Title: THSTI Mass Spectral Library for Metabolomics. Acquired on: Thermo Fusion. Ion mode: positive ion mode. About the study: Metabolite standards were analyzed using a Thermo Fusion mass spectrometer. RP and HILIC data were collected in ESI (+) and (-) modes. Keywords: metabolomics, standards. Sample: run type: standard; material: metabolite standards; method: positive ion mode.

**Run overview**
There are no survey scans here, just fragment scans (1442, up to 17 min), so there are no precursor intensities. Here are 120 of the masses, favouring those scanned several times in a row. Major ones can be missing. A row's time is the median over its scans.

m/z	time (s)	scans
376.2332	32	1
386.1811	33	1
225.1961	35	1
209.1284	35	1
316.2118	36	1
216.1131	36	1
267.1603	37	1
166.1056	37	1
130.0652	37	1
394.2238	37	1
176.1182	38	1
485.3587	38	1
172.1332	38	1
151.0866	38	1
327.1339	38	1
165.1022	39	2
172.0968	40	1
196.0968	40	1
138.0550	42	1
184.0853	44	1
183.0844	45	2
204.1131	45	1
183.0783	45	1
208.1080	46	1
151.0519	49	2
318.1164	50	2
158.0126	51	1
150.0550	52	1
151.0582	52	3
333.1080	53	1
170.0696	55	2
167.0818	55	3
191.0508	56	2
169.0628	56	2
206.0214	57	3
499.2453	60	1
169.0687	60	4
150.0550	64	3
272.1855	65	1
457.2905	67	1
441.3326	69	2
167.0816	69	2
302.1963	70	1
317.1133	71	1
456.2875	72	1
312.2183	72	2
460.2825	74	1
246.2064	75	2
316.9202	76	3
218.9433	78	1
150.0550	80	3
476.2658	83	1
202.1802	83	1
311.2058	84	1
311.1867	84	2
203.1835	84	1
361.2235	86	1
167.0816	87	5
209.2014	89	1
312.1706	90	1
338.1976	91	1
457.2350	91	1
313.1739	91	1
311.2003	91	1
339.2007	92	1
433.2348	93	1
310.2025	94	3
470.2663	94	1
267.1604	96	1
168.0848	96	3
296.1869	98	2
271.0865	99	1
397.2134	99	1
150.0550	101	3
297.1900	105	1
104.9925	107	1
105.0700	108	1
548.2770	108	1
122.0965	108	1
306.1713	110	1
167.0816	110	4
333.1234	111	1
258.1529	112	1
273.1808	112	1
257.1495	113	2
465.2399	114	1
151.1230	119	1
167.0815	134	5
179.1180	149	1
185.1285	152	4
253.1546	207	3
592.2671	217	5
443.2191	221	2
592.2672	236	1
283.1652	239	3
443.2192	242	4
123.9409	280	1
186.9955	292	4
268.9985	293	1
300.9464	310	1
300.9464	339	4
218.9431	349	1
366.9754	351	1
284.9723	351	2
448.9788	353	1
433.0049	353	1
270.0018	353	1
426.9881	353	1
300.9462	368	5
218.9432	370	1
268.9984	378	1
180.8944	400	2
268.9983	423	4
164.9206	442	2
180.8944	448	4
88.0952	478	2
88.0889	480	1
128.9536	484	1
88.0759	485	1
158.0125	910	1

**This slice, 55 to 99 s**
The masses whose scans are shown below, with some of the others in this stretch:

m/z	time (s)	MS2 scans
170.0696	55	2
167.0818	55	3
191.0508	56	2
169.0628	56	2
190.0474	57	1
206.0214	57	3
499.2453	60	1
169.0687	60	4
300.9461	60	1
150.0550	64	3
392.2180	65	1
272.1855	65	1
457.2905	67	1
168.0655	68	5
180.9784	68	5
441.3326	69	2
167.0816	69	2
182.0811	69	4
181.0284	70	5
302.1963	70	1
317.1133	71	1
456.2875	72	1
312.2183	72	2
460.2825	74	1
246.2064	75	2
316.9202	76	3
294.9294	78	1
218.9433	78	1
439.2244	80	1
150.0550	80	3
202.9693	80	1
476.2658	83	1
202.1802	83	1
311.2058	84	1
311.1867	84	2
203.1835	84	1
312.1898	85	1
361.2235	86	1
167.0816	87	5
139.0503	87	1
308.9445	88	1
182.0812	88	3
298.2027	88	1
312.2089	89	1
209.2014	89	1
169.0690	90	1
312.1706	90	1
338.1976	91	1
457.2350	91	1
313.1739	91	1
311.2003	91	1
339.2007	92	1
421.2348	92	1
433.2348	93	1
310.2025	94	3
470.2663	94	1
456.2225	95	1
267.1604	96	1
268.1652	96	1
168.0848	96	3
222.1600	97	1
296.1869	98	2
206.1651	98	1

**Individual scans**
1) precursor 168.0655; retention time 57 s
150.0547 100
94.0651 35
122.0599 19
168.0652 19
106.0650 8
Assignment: Likely formula C8H9NO3 ([M+H]+, ion C8H10NO3+).
Structure candidates for C8H9NO3 [M+H]+, most likely first: 0.15 Pyridoxal, Cc1ncc(CO)c(C=O)c1O | 0.85 none of these
Fragment ions: m/z 168.0652 precursor | m/z 150.0547 C8H8NO2+ | m/z 122.0599 C7H8NO+ | m/z 106.0650 C7H8N+ | m/z 94.0651 C6H8N+

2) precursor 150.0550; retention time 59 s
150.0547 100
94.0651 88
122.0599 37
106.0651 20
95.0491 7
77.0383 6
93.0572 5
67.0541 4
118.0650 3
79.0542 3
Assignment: The ion is C8H8NO2+.
Fragment ions: m/z 150.0547 precursor | m/z 122.0599 C7H8NO+ | m/z 106.0651 C7H8N+ | m/z 95.0491 C6H7O+ | m/z 94.0651 C6H8N+ | m/z 77.0383 C6H5+ | m/z 67.0541 C5H7+

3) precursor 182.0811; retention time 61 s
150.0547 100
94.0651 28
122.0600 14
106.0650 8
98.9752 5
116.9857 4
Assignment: Likely formula C9H11NO3 ([M+H]+, ion C9H12NO3+).
Structure candidates for C9H11NO3 [M+H]+, most likely first: 0.13 3-hydroxy-5-(methoxymethyl)-2-methylpyridine-4-carbaldehyde, COCc1cnc(C)c(O)c1C=O | 0.07 1-methoxy-6-methyl-1,3-dihydrofuro[3,4-c]pyridin-7-ol, COC1OCc2cnc(C)c(O)c21 | 0.80 none of these
Fragment ions: m/z 150.0547 C8H8NO2+ | m/z 122.0600 C7H8NO+ | m/z 106.0650 C7H8N+ | m/z 94.0651 C6H8N+

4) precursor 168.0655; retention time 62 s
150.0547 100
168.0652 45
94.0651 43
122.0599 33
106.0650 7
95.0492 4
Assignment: The ion is C8H10NO3+.
Fragment ions: m/z 168.0652 precursor | m/z 150.0547 C8H8NO2+ | m/z 122.0599 C7H8NO+ | m/z 106.0650 C7H8N+ | m/z 95.0492 C6H7O+ | m/z 94.0651 C6H8N+

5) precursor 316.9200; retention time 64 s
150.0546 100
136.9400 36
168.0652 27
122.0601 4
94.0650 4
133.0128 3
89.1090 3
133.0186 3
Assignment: Likely inorganic or metal-containing ion. A better scan would help confirm this.

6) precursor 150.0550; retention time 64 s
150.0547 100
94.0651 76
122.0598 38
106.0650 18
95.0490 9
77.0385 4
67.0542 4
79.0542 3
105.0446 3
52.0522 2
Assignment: The ion is C8H8NO2+. Likely class: Pyridines and derivatives.
Fragment ions: m/z 150.0547 precursor | m/z 122.0598 C7H8NO+ | m/z 106.0650 C7H8N+ | m/z 95.0490 C6H7O+ | m/z 94.0651 C6H8N+ | m/z 79.0542 C6H7+ | m/z 77.0385 C6H5+ | m/z 67.0542 C5H7+

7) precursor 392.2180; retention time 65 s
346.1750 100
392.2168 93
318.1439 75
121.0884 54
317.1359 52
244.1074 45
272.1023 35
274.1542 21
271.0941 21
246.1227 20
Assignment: No annotation.

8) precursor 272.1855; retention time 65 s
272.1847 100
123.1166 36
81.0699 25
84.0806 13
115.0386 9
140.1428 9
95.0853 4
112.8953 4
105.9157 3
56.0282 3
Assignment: [M+H]+ of C14H25NO4; a weak lead is COC(=O)CCC(=O)OC1CC(C)(C)NC(C)(C)C1 or something close to it.
Structure candidates for C14H25NO4 [M+H]+, most likely first: 0.38 COC(=O)CCC(=O)OC1CC(C)(C)NC(C)(C)C1 | 0.37 CC1(C)CC(OC(=O)CCCC(=O)O)CC(C)(C)N1 | 0.25 none of these
Fragment ions: m/z 272.1847 precursor | m/z 140.1428 C9H18N+ | m/z 123.1166 C9H15+ | m/z 115.0386 C5H7O3+ | m/z 95.0853 C7H11+ | m/z 84.0806 C5H10N+ | m/z 81.0699 C6H9+

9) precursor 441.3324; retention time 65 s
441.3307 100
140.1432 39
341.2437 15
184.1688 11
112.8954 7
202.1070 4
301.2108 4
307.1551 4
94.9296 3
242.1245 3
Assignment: Likely formula C24H44N2O5 ([M+H]+, ion C24H45N2O5+). A better scan would help confirm this.
Fragment ions: m/z 441.3307 precursor | m/z 341.2437 C18H33N2O4+ | m/z 202.1070 C9H16NO4+ | m/z 184.1688 C11H22NO+ | m/z 140.1432 C9H18N+

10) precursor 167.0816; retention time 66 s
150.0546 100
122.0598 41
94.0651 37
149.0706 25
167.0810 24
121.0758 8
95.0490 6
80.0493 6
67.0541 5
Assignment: Likely formula C8H10N2O2 ([M+H]+, ion C8H11N2O2+).
Structure candidates for C8H10N2O2 [M+H]+, most likely first: 0.12 5-(hydroxymethyl)-4-methanimidoyl-2-methylpyridin-3-ol, Cc1ncc(CO)c(C=N)c1O | 0.03 Cc1ncc(CN)c(C=O)c1O (in silico) | 0.85 none of these
Fragment ions: m/z 167.0810 precursor | m/z 150.0546 C8H8NO2+ | m/z 149.0706 C8H9N2O+ | m/z 122.0598 C7H8NO+ | m/z 121.0758 C7H9N2+ | m/z 95.0490 C6H7O+ | m/z 94.0651 C6H8N+ | m/z 80.0493 C5H6N+ | m/z 67.0541 C5H7+

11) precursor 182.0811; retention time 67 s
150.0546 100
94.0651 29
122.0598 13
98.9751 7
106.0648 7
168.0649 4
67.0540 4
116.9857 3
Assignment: Likely formula C9H11NO3 ([M+H]+, ion C9H12NO3+).
Structure candidates for C9H11NO3 [M+H]+, most likely first: 0.13 3-hydroxy-5-(methoxymethyl)-2-methylpyridine-4-carbaldehyde, COCc1cnc(C)c(O)c1C=O | 0.07 1-methoxy-6-methyl-1,3-dihydrofuro[3,4-c]pyridin-7-ol, COC1OCc2cnc(C)c(O)c21 | 0.80 none of these
Fragment ions: m/z 150.0546 C8H8NO2+ | m/z 122.0598 C7H8NO+ | m/z 106.0648 C7H8N+ | m/z 94.0651 C6H8N+

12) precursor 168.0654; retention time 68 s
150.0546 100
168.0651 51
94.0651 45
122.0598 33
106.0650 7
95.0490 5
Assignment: The ion is C8H10NO3+.
Fragment ions: m/z 168.0651 precursor | m/z 150.0546 C8H8NO2+ | m/z 122.0598 C7H8NO+ | m/z 106.0650 C7H8N+ | m/z 95.0490 C6H7O+ | m/z 94.0651 C6H8N+

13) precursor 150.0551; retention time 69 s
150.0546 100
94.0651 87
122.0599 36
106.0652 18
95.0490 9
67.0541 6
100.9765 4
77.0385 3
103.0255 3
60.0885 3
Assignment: Appears at about the same time as scan 10, and together they fit one molecule, C8H10N2O2, as [M+H]+ there and [M+H-NH3]+ here. So this ion is probably C8H8NO2+.
Fragment ions: m/z 150.0546 precursor | m/z 122.0599 C7H8NO+ | m/z 106.0652 C7H8N+ | m/z 95.0490 C6H7O+ | m/z 94.0651 C6H8N+ | m/z 67.0541 C5H7+

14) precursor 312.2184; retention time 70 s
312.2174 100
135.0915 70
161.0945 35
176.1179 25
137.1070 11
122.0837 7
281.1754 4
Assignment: Likely formula C18H25N5 ([M+H]+, ion C18H26N5+).
Structure candidates for C18H25N5 [M+H]+, most likely first: 0.13 CN=C(Nc1ccc(N(C)C)cc1)Nc1ccc(N(C)C)cc1 (in silico) | 0.87 none of these
Fragment ions: m/z 312.2174 precursor | m/z 281.1754 C17H21N4+ | m/z 176.1179 C10H14N3+ | m/z 161.0945 C9H11N3+• | m/z 137.1070 C8H13N2+ | m/z 135.0915 C8H11N2+

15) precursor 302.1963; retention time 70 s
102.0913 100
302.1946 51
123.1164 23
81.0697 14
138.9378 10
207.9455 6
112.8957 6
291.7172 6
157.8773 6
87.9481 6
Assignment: Tentatively CC1(C)CC(OC(=O)CCC(=O)O)CC(C)(C)N1CCO (C15H27NO5, [M+H]+). A better scan would help confirm this.
Structure candidates for C15H27NO5 [M+H]+, most likely first: 0.60 CC1(C)CC(OC(=O)CCC(=O)O)CC(C)(C)N1CCO | 0.04 CC1(C)CC(O)CC(C)(C)N1CCOC(=O)CCC(=O)O | 0.03 CCON1C(C)(C)CC(OC(=O)CCC(=O)O)CC1(C)C | 0.03 CC(O)N1C(C)(C)CC(OC(=O)CCC(=O)O)CC1(C)C | 0.30 none of these
Fragment ions: m/z 302.1946 precursor | m/z 123.1164 C9H15+ | m/z 102.0913 C5H12NO+ | m/z 81.0697 C6H9+

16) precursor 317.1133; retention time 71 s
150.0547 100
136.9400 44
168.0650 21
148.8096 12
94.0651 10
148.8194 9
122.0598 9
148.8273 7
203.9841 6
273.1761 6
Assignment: Fragments with one fitting formula: 122.0598 C7H8NO+, 94.0651 C6H8N+.

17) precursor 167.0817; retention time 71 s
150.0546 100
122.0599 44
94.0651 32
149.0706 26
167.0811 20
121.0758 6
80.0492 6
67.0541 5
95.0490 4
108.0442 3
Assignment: Likely formula C8H10N2O2 ([M+H]+, ion C8H11N2O2+).
Structure candidates for C8H10N2O2 [M+H]+, most likely first: 0.12 5-(hydroxymethyl)-4-methanimidoyl-2-methylpyridin-3-ol, Cc1ncc(CO)c(C=N)c1O | 0.03 Cc1ncc(CN)c(C=O)c1O (in silico) | 0.85 none of these
Fragment ions: m/z 167.0811 precursor | m/z 150.0546 C8H8NO2+ | m/z 149.0706 C8H9N2O+ | m/z 122.0599 C7H8NO+ | m/z 121.0758 C7H9N2+ | m/z 95.0490 C6H7O+ | m/z 94.0651 C6H8N+ | m/z 80.0492 C5H6N+ | m/z 67.0541 C5H7+

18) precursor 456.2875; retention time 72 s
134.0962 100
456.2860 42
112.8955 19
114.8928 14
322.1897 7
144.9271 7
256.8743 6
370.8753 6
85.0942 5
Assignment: Fragments with one fitting formula: 134.0962 C9H12N+. Candidate ion formulas, none certain: C24H43NO5P+ 0.13.

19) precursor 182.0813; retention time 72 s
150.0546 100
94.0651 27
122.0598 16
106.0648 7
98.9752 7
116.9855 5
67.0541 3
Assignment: Likely formula C9H11NO3 ([M+H]+, ion C9H12NO3+).
Structure candidates for C9H11NO3 [M+H]+, most likely first: 0.13 3-hydroxy-5-(methoxymethyl)-2-methylpyridine-4-carbaldehyde, COCc1cnc(C)c(O)c1C=O | 0.07 1-methoxy-6-methyl-1,3-dihydrofuro[3,4-c]pyridin-7-ol, COC1OCc2cnc(C)c(O)c21 | 0.80 none of these
Fragment ions: m/z 150.0546 C8H8NO2+ | m/z 122.0598 C7H8NO+ | m/z 106.0648 C7H8N+ | m/z 94.0651 C6H8N+

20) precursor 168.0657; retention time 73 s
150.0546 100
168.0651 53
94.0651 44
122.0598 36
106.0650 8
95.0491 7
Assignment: The ion is C8H10NO3+.
Fragment ions: m/z 168.0651 precursor | m/z 150.0546 C8H8NO2+ | m/z 122.0598 C7H8NO+ | m/z 106.0650 C7H8N+ | m/z 95.0491 C6H7O+ | m/z 94.0651 C6H8N+

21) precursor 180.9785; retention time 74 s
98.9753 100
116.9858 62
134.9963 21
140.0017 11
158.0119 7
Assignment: Likely inorganic or metal-containing ion.

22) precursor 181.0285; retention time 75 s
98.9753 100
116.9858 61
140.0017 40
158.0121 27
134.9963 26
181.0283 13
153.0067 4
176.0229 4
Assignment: Reads as calcium adduct ion (CaC6H9N2O2+).

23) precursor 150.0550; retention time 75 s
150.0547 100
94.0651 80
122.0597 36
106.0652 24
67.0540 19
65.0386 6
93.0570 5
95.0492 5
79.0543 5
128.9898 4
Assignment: The ion is C8H8NO2+.
Fragment ions: m/z 150.0547 precursor | m/z 122.0597 C7H8NO+ | m/z 106.0652 C7H8N+ | m/z 95.0492 C6H7O+ | m/z 94.0651 C6H8N+ | m/z 79.0543 C6H7+ | m/z 67.0540 C5H7+ | m/z 65.0386 C5H5+

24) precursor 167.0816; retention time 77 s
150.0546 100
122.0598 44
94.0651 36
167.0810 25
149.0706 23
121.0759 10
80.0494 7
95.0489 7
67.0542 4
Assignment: Likely formula C8H10N2O2 ([M+H]+, ion C8H11N2O2+).
Structure candidates for C8H10N2O2 [M+H]+, most likely first: 0.12 5-(hydroxymethyl)-4-methanimidoyl-2-methylpyridin-3-ol, Cc1ncc(CO)c(C=N)c1O | 0.03 Cc1ncc(CN)c(C=O)c1O (in silico) | 0.85 none of these
Fragment ions: m/z 167.0810 precursor | m/z 150.0546 C8H8NO2+ | m/z 149.0706 C8H9N2O+ | m/z 122.0598 C7H8NO+ | m/z 121.0759 C7H9N2+ | m/z 95.0489 C6H7O+ | m/z 94.0651 C6H8N+ | m/z 80.0494 C5H6N+ | m/z 67.0542 C5H7+

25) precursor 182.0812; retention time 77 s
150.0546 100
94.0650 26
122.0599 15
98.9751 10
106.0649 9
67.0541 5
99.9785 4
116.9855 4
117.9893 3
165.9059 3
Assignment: Likely formula C9H11NO3 ([M+H]+, ion C9H12NO3+).
Structure candidates for C9H11NO3 [M+H]+, most likely first: 0.13 3-hydroxy-5-(methoxymethyl)-2-methylpyridine-4-carbaldehyde, COCc1cnc(C)c(O)c1C=O | 0.07 1-methoxy-6-methyl-1,3-dihydrofuro[3,4-c]pyridin-7-ol, COC1OCc2cnc(C)c(O)c21 | 0.80 none of these
Fragment ions: m/z 150.0546 C8H8NO2+ | m/z 122.0599 C7H8NO+ | m/z 106.0649 C7H8N+ | m/z 94.0650 C6H8N+ | m/z 67.0541 C5H7+

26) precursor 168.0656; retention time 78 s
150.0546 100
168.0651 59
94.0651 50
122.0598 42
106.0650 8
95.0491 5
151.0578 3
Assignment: The ion is C8H10NO3+.
Fragment ions: m/z 168.0651 precursor | m/z 150.0546 C8H8NO2+ | m/z 122.0598 C7H8NO+ | m/z 106.0650 C7H8N+ | m/z 95.0491 C6H7O+ | m/z 94.0651 C6H8N+

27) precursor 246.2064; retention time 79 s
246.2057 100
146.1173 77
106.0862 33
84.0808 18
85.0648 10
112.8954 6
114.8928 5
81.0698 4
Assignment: Likely formula C13H27NO3 ([M+H]+, ion C13H28NO3+).
Structure candidates for C13H27NO3 [M+H]+, most likely first: 0.17 CC1(C)CC(O)CC(C)(C)N1CCOCCO (in silico) | 0.09 CC(C)(O)CON1C(C)(C)CC(O)CC1(C)C | 0.74 none of these
Fragment ions: m/z 246.2057 precursor | m/z 146.1173 C7H16NO2+ | m/z 106.0862 C4H12NO2+ | m/z 85.0648 C5H9O+ | m/z 84.0808 C5H10N+ | m/z 81.0698 C6H9+

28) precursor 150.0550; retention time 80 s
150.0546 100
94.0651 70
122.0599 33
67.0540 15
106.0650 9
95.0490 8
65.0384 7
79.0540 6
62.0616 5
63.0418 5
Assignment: The ion is C8H8NO2+. Likely class: Pyridines and derivatives.
Fragment ions: m/z 150.0546 precursor | m/z 122.0599 C7H8NO+ | m/z 106.0650 C7H8N+ | m/z 95.0490 C6H7O+ | m/z 94.0651 C6H8N+ | m/z 79.0540 C6H7+ | m/z 67.0540 C5H7+ | m/z 65.0384 C5H5+

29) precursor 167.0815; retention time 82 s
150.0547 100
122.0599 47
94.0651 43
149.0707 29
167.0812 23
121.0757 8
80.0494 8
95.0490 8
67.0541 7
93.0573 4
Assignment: Likely formula C8H10N2O2 ([M+H]+, ion C8H11N2O2+).
Structure candidates for C8H10N2O2 [M+H]+, most likely first: 0.12 5-(hydroxymethyl)-4-methanimidoyl-2-methylpyridin-3-ol, Cc1ncc(CO)c(C=N)c1O | 0.03 Cc1ncc(CN)c(C=O)c1O (in silico) | 0.85 none of these
Fragment ions: m/z 167.0812 precursor | m/z 150.0547 C8H8NO2+ | m/z 149.0707 C8H9N2O+ | m/z 122.0599 C7H8NO+ | m/z 121.0757 C7H9N2+ | m/z 95.0490 C6H7O+ | m/z 94.0651 C6H8N+ | m/z 80.0494 C5H6N+ | m/z 67.0541 C5H7+

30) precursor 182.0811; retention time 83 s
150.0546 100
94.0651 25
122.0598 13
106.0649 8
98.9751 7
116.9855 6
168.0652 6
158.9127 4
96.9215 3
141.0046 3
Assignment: Likely formula C9H11NO3 ([M+H]+, ion C9H12NO3+).
Structure candidates for C9H11NO3 [M+H]+, most likely first: 0.13 3-hydroxy-5-(methoxymethyl)-2-methylpyridine-4-carbaldehyde, COCc1cnc(C)c(O)c1C=O | 0.07 1-methoxy-6-methyl-1,3-dihydrofuro[3,4-c]pyridin-7-ol, COC1OCc2cnc(C)c(O)c21 | 0.80 none of these
Fragment ions: m/z 168.0652 C8H10NO3+ | m/z 150.0546 C8H8NO2+ | m/z 122.0598 C7H8NO+ | m/z 106.0649 C7H8N+ | m/z 94.0651 C6H8N+

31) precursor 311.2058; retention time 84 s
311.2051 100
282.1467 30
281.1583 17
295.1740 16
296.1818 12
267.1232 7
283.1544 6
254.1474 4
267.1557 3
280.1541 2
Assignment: The ion is C18H24N5+. The selected precursor is its M+1 isotope peak.

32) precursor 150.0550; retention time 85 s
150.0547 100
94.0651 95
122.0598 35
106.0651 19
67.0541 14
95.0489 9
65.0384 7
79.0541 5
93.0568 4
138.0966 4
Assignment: The ion is C8H8NO2+.
Fragment ions: m/z 150.0547 precursor | m/z 122.0598 C7H8NO+ | m/z 106.0651 C7H8N+ | m/z 95.0489 C6H7O+ | m/z 94.0651 C6H8N+ | m/z 79.0541 C6H7+ | m/z 67.0541 C5H7+ | m/z 65.0384 C5H5+

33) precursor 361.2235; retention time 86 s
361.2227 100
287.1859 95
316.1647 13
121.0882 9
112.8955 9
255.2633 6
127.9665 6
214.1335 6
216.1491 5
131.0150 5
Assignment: Losses from the precursor: C2H7N to 316.1647. Candidate ion formulas, none certain: C19H29N4O3+ 0.46.

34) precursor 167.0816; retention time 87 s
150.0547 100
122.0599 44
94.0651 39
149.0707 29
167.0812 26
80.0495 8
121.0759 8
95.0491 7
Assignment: Likely formula C8H10N2O2 ([M+H]+, ion C8H11N2O2+).
Structure candidates for C8H10N2O2 [M+H]+, most likely first: 0.12 5-(hydroxymethyl)-4-methanimidoyl-2-methylpyridin-3-ol, Cc1ncc(CO)c(C=N)c1O | 0.03 Cc1ncc(CN)c(C=O)c1O (in silico) | 0.85 none of these
Fragment ions: m/z 167.0812 precursor | m/z 150.0547 C8H8NO2+ | m/z 149.0707 C8H9N2O+ | m/z 122.0599 C7H8NO+ | m/z 121.0759 C7H9N2+ | m/z 95.0491 C6H7O+ | m/z 94.0651 C6H8N+ | m/z 80.0495 C5H6N+

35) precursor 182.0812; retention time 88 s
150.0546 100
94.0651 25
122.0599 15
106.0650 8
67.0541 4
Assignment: Likely formula C9H11NO3 ([M+H]+, ion C9H12NO3+).
Structure candidates for C9H11NO3 [M+H]+, most likely first: 0.13 3-hydroxy-5-(methoxymethyl)-2-methylpyridine-4-carbaldehyde, COCc1cnc(C)c(O)c1C=O | 0.07 1-methoxy-6-methyl-1,3-dihydrofuro[3,4-c]pyridin-7-ol, COC1OCc2cnc(C)c(O)c21 | 0.80 none of these
Fragment ions: m/z 150.0546 C8H8NO2+ | m/z 122.0599 C7H8NO+ | m/z 106.0650 C7H8N+ | m/z 94.0651 C6H8N+

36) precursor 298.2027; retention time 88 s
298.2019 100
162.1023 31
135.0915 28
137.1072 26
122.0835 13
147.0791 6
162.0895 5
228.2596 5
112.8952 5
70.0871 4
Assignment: Likely formula C17H23N5 ([M+H]+, ion C17H24N5+).
Structure candidates for C17H23N5 [M+H]+, most likely first: 0.43 1,2-bis[4-(dimethylamino)phenyl]guanidine, CN(C)c1ccc(N=C(N)Nc2ccc(N(C)C)cc2)cc1 | 0.05 CC(C)c1ncc(CN2CCCC(c3cnccn3)C2)cn1 | 0.52 none of these
Fragment ions: m/z 298.2019 precursor | m/z 162.1023 C9H12N3+ | m/z 162.0895 C8H10N4+• | m/z 147.0791 C8H9N3+• | m/z 137.1072 C8H13N2+ | m/z 135.0915 C8H11N2+ | m/z 122.0835 C7H10N2+•

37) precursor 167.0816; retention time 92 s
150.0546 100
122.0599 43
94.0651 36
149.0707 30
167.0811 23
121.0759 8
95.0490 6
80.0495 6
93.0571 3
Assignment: Likely formula C8H10N2O2 ([M+H]+, ion C8H11N2O2+).
Structure candidates for C8H10N2O2 [M+H]+, most likely first: 0.12 5-(hydroxymethyl)-4-methanimidoyl-2-methylpyridin-3-ol, Cc1ncc(CO)c(C=N)c1O | 0.03 Cc1ncc(CN)c(C=O)c1O (in silico) | 0.85 none of these
Fragment ions: m/z 167.0811 precursor | m/z 150.0546 C8H8NO2+ | m/z 149.0707 C8H9N2O+ | m/z 122.0599 C7H8NO+ | m/z 121.0759 C7H9N2+ | m/z 95.0490 C6H7O+ | m/z 94.0651 C6H8N+ | m/z 80.0495 C5H6N+

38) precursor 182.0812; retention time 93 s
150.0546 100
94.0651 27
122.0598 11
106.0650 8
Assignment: Likely formula C9H11NO3 ([M+H]+, ion C9H12NO3+).
Structure candidates for C9H11NO3 [M+H]+, most likely first: 0.13 3-hydroxy-5-(methoxymethyl)-2-methylpyridine-4-carbaldehyde, COCc1cnc(C)c(O)c1C=O | 0.07 1-methoxy-6-methyl-1,3-dihydrofuro[3,4-c]pyridin-7-ol, COC1OCc2cnc(C)c(O)c21 | 0.80 none of these
Fragment ions: m/z 150.0546 C8H8NO2+ | m/z 122.0598 C7H8NO+ | m/z 106.0650 C7H8N+ | m/z 94.0651 C6H8N+

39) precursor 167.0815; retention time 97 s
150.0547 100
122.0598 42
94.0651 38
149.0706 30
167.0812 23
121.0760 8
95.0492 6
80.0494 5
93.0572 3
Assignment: Likely formula C8H10N2O2 ([M+H]+, ion C8H11N2O2+).
Structure candidates for C8H10N2O2 [M+H]+, most likely first: 0.12 5-(hydroxymethyl)-4-methanimidoyl-2-methylpyridin-3-ol, Cc1ncc(CO)c(C=N)c1O | 0.03 Cc1ncc(CN)c(C=O)c1O (in silico) | 0.85 none of these
Fragment ions: m/z 167.0812 precursor | m/z 150.0547 C8H8NO2+ | m/z 149.0706 C8H9N2O+ | m/z 122.0598 C7H8NO+ | m/z 121.0760 C7H9N2+ | m/z 95.0492 C6H7O+ | m/z 94.0651 C6H8N+ | m/z 80.0494 C5H6N+

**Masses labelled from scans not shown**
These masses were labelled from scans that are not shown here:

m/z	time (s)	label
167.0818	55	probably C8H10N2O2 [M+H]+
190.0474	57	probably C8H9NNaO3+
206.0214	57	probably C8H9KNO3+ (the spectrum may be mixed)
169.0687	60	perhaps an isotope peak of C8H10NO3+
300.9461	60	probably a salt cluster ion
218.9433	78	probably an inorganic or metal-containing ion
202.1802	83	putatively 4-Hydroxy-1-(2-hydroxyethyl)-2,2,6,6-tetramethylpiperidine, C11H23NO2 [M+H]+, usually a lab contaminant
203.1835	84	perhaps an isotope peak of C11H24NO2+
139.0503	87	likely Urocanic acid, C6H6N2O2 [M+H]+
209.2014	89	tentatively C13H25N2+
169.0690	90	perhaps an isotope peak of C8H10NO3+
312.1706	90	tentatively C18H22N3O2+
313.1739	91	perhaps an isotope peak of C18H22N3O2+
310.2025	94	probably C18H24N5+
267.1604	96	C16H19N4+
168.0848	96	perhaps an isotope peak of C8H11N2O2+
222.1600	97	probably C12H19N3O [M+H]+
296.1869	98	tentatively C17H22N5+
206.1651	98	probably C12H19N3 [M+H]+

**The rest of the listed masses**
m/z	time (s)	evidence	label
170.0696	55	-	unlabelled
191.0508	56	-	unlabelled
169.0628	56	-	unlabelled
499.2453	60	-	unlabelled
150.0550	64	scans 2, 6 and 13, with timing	probably [M+H-NH3]+ of the molecule that gives 167.0816 (C8H10N2O2)
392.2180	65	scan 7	unlabelled
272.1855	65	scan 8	tentatively COC(=O)CCC(=O)OC1CC(C)(C)NC(C)(C)C1 or an isomer, C14H25NO4 [M+H]+, usually a lab contaminant
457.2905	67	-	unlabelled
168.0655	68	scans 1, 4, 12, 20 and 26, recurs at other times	probably C8H9NO3 [M+H]+ (perhaps background, or a peak's tail)
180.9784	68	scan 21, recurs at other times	probably an inorganic or metal-containing ion (perhaps background, or a peak's tail)
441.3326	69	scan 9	probably C24H44N2O5 [M+H]+
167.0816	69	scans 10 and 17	probably C8H10N2O2 [M+H]+
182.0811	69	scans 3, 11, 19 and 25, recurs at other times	probably C9H11NO3 [M+H]+ (perhaps background, or a peak's tail)
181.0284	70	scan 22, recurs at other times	probably a calcium adduct ion (perhaps background, or a peak's tail)
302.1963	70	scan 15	tentatively CC1(C)CC(OC(=O)CCC(=O)O)CC(C)(C)N1CCO, C15H27NO5 [M+H]+, usually a lab contaminant
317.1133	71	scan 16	unlabelled
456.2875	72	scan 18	unlabelled
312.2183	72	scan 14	probably C18H25N5 [M+H]+
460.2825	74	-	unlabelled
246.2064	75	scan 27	probably C13H27NO3 [M+H]+
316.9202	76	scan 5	probably an inorganic or metal-containing ion
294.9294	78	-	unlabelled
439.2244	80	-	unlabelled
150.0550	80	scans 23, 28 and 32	C8H8NO2+
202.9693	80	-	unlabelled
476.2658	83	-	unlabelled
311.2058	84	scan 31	perhaps an isotope peak of C18H24N5+
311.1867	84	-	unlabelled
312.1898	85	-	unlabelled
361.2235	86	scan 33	unlabelled
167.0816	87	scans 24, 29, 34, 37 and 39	probably C8H10N2O2 [M+H]+
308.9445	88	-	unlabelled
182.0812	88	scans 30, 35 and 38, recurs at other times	probably C9H11NO3 [M+H]+ (perhaps background, or a peak's tail)
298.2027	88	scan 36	probably C17H23N5 [M+H]+
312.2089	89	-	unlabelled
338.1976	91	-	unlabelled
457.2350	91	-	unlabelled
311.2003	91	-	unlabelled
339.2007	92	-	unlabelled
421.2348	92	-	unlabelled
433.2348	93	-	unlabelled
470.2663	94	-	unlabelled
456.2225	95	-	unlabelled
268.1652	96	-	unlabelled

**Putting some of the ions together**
- At 69 s, 2 masses probably come from one molecule, C8H10N2O2: 167.0816 [M+H]+ and 150.0550 [M+H-NH3]+.